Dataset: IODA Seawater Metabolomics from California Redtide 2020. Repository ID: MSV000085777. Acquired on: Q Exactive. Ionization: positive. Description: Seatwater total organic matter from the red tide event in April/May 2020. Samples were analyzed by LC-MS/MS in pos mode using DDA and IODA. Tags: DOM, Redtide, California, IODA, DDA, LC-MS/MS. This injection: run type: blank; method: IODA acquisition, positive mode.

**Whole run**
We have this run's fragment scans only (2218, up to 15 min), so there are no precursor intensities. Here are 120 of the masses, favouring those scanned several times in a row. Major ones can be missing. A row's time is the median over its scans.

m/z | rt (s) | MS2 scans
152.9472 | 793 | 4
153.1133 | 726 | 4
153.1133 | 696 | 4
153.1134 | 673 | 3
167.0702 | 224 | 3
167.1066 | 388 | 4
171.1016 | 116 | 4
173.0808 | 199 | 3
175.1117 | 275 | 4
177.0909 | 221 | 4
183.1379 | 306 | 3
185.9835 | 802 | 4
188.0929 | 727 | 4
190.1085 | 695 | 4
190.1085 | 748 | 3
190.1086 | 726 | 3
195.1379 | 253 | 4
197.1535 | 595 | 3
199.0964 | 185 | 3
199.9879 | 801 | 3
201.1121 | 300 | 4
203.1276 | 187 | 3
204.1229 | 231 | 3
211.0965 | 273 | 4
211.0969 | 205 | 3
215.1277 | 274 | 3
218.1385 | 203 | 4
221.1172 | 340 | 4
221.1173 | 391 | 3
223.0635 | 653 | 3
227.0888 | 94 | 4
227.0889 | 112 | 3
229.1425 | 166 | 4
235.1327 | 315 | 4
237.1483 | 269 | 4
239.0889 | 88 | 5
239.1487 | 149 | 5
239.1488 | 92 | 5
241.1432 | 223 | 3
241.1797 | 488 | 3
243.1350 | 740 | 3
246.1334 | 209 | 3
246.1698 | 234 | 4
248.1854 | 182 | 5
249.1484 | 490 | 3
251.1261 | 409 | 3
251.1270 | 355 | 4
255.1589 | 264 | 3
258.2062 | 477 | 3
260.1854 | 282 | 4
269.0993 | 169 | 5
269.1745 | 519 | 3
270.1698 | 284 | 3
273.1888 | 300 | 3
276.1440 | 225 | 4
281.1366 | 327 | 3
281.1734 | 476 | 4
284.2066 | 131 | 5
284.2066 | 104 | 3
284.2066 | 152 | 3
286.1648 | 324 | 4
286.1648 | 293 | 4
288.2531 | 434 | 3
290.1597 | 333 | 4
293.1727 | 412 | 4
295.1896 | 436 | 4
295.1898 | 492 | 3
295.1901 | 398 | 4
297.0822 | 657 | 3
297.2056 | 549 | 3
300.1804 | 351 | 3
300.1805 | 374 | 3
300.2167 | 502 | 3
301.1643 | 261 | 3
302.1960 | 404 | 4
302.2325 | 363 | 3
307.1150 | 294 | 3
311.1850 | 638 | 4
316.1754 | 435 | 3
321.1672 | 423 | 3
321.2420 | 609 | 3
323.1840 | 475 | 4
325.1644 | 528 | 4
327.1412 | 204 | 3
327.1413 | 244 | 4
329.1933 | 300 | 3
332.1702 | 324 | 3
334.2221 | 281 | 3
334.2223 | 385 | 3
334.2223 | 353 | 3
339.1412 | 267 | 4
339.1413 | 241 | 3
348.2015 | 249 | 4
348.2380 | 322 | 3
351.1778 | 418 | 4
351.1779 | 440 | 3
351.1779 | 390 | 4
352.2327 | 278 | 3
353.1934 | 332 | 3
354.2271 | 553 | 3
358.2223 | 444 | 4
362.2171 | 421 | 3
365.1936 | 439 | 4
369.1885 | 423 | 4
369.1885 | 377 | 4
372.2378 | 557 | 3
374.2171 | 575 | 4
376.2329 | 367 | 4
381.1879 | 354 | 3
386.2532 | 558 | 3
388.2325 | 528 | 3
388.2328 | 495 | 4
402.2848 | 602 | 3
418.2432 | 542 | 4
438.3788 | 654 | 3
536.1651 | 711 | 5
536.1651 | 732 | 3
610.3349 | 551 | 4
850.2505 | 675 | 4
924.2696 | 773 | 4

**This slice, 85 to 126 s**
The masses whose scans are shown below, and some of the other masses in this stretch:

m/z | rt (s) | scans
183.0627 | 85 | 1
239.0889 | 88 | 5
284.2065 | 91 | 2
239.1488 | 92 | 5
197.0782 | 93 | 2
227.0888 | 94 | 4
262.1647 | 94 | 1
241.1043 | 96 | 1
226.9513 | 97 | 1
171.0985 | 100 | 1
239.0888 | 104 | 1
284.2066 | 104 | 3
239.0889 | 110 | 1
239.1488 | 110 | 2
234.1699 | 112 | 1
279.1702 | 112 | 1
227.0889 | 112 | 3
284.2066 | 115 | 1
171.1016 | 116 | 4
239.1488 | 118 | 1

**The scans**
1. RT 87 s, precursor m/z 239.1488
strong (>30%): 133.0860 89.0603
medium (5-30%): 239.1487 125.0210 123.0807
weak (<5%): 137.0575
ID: Composition C10H23O6+; not identified further. Class: Organooxygen compounds. Possibly formed in the source.
Peak formulas, by exact mass:
- 89.0603 C4H9O2+
- 133.0860 C6H13O3+
- 239.1487 C10H23O6+ precursor

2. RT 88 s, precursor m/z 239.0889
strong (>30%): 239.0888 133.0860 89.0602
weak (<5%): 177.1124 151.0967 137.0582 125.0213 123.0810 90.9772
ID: Ion C10H16NaO5+, likely [M+Na]+ of C10H16O5; structure open. This scan alone may not settle the call.
Peak formulas, by exact mass:
- 89.0602 C4H9O2+
- 125.0213 C4H6NaO3+
- 133.0860 C6H13O3+
- 137.0582 C6H10NaO2+
- 151.0967 C6H15O4+ (loss of C4HNaO)
- 239.0888 C10H16NaO5+ precursor

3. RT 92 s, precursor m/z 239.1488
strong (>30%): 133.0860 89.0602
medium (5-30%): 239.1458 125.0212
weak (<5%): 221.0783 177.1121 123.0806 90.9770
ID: Composition C10H23O6+; not identified further. Possibly formed in the source.
Peak formulas, by exact mass:
- 89.0602 C4H9O2+
- 133.0860 C6H13O3+
- 177.1121 C8H17O4+ (loss of C2H6O2)

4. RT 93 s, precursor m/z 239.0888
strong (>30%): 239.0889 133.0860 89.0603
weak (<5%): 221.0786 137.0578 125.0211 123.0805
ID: Ion C10H16NaO5+, likely [M+Na]+ of C10H16O5; structure open.
Peak formulas, by exact mass:
- 89.0603 C4H9O2+
- 125.0211 C4H6NaO3+
- 133.0860 C6H13O3+
- 137.0578 C6H10NaO2+
- 221.0786 C10H14NaO4+ (loss of H2O)
- 239.0889 C10H16NaO5+ precursor

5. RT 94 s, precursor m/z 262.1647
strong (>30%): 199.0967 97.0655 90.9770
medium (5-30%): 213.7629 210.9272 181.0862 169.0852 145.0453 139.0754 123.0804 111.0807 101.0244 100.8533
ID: Best ion formula, uncertain: C12H24NO5+. The call may need more than this one scan.

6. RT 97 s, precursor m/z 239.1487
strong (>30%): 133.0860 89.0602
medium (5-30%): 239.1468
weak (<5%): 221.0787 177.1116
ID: Composition C10H23O6+; not identified further. Class: Organooxygen compounds. Possibly formed in the source.
Peak formulas, by exact mass:
- 89.0602 C4H9O2+
- 133.0860 C6H13O3+
- 239.1468 C10H23O6+ precursor

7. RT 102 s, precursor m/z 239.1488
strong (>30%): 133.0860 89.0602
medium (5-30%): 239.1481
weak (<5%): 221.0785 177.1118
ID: Composition C10H23O6+; not identified further. Class: Organooxygen compounds. Possibly formed in the source.
Peak formulas, by exact mass:
- 89.0602 C4H9O2+
- 133.0860 C6H13O3+
- 177.1118 C8H17O4+ (loss of C2H6O2)
- 239.1481 C10H23O6+ precursor

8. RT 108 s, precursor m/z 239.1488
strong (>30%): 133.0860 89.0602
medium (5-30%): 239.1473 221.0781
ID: Composition C10H23O6+; not identified further. Class: Organooxygen compounds. Possibly formed in the source.
Peak formulas, by exact mass:
- 89.0602 C4H9O2+
- 133.0860 C6H13O3+
- 239.1473 C10H23O6+ precursor

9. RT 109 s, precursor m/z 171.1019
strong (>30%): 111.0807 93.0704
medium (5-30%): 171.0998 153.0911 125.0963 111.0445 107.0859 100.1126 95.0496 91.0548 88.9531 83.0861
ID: Composition C9H15O3+; not identified further.
Peak formulas, by exact mass:
- 83.0861 C6H11+ (loss of C3H4O3)
- 91.0548 C7H7+
- 93.0704 C7H9+ (loss of C2H6O3)
- 95.0496 C6H7O+ (loss of C3H8O2)
- 107.0859 C8H11+ (loss of CH2O2 + H2O)
- 111.0445 C6H7O2+ (loss of C3H8O)
- 111.0807 C7H11O+ (loss of C2H4O2)
- 125.0963 C8H13O+ (loss of CH2O2)
- 153.0911 C9H13O2+ (loss of H2O)

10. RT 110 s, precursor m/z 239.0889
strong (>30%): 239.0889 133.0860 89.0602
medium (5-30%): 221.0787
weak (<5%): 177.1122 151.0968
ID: Composition C10H16NaO5+; not identified further. This ion alone may not settle the call.
Peak formulas, by exact mass:
- 89.0602 C4H9O2+
- 133.0860 C6H13O3+
- 151.0968 C6H15O4+ (loss of C4HNaO)
- 221.0787 C10H14NaO4+ (loss of H2O)
- 239.0889 C10H16NaO5+ precursor

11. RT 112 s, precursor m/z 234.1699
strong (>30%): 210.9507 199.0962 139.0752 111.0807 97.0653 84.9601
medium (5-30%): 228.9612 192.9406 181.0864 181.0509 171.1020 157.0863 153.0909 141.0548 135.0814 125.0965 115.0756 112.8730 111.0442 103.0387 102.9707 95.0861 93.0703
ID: Composition C11H24NO4+; not identified further.
Peak formulas, by exact mass:
- 93.0703 C7H9+
- 95.0861 C7H11+
- 97.0653 C6H9O+
- 103.0387 C4H7O3+
- 111.0442 C6H7O2+
- 111.0807 C7H11O+
- 115.0756 C6H11O2+
- 125.0965 C8H13O+
- 135.0814 C9H11O+
- 153.0909 C9H13O2+
- 157.0863 C8H13O3+
- 171.1020 C9H15O3+

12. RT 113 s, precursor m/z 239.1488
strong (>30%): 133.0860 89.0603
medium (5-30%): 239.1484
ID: Composition C10H23O6+; not identified further. Class: Organooxygen compounds. Possibly formed in the source.
Peak formulas, by exact mass:
- 89.0603 C4H9O2+
- 133.0860 C6H13O3+
- 239.1484 C10H23O6+ precursor

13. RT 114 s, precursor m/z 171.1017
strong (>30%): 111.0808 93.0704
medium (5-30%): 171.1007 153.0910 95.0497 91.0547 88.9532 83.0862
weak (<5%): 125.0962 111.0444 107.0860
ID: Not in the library, but it fragments like Godecke (O=C1CC2(CCCCC2)CO1) offset by +15.9949 = +O. That gives C9H14O3 ([M+H]+). The link is tentative.
Peak formulas, by exact mass:
- 91.0547 C7H7+
- 93.0704 C7H9+ (loss of C2H6O3)
- 95.0497 C6H7O+ (loss of C3H8O2)
- 111.0808 C7H11O+ (loss of C2H4O2)
- 125.0962 C8H13O+ (loss of CH2O2)
- 171.1007 C9H15O3+ precursor

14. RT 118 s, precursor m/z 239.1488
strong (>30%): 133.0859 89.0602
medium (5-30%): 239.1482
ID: Composition C10H23O6+; not identified further. Possibly formed in the source.
Peak formulas, by exact mass:
- 89.0602 C4H9O2+
- 133.0859 C6H13O3+
- 239.1482 C10H23O6+ precursor

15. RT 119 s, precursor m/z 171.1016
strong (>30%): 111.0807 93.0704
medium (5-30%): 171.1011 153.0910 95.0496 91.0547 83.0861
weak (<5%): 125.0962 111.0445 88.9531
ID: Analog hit: Godecke | O=C1CC2(CCCCC2)CO1 | [M+H]+ | delta +15.9949 | +O. Formula C9H14O3, [M+H]+. The link is tentative.
Peak formulas, by exact mass:
- 91.0547 C7H7+
- 93.0704 C7H9+ (loss of C2H6O3)
- 95.0496 C6H7O+ (loss of C3H8O2)
- 111.0807 C7H11O+ (loss of C2H4O2)
- 125.0962 C8H13O+ (loss of CH2O2)
- 171.1011 C9H15O3+ precursor

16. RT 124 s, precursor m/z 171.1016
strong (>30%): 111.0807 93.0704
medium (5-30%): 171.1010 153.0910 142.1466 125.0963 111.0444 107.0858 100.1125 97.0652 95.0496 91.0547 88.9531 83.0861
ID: Ion C9H15O3+, likely [M+H]+ of C9H14O3; structure open.
Peak formulas, by exact mass:
- 83.0861 C6H11+ (loss of C3H4O3)
- 91.0547 C7H7+
- 93.0704 C7H9+ (loss of C2H6O3)
- 95.0496 C6H7O+ (loss of C3H8O2)
- 97.0652 C6H9O+ (loss of C3H6O2)
- 107.0858 C8H11+ (loss of CH2O2 + H2O)
- 111.0444 C6H7O2+ (loss of C3H8O)
- 111.0807 C7H11O+ (loss of C2H4O2)
- 125.0963 C8H13O+ (loss of CH2O2)
- 153.0910 C9H13O2+ (loss of H2O)
- 171.1010 C9H15O3+ precursor

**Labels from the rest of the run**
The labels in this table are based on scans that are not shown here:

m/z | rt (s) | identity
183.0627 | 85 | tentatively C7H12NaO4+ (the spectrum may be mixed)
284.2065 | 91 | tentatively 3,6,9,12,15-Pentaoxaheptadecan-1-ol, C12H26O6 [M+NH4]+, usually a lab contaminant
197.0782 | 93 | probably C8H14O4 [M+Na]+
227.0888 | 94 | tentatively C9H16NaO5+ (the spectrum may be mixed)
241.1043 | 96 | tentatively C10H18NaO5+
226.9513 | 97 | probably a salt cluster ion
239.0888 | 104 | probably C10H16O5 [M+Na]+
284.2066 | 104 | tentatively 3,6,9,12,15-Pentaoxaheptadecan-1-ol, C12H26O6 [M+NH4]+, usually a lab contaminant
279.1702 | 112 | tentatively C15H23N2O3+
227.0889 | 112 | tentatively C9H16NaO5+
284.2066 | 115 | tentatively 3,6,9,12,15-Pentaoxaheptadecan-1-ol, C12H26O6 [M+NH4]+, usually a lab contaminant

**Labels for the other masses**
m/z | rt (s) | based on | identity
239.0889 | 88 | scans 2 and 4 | probably C10H16O5 [M+Na]+
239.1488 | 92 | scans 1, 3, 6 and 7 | C10H23O6+
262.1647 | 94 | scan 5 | tentatively C12H24NO5+
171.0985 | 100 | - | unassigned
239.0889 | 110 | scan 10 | probably C10H16NaO5+
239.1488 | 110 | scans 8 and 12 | C10H23O6+
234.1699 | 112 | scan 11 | C11H24NO4+
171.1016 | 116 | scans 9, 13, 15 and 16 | probably C9H14O3 [M+H]+
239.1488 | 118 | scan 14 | C10H23O6+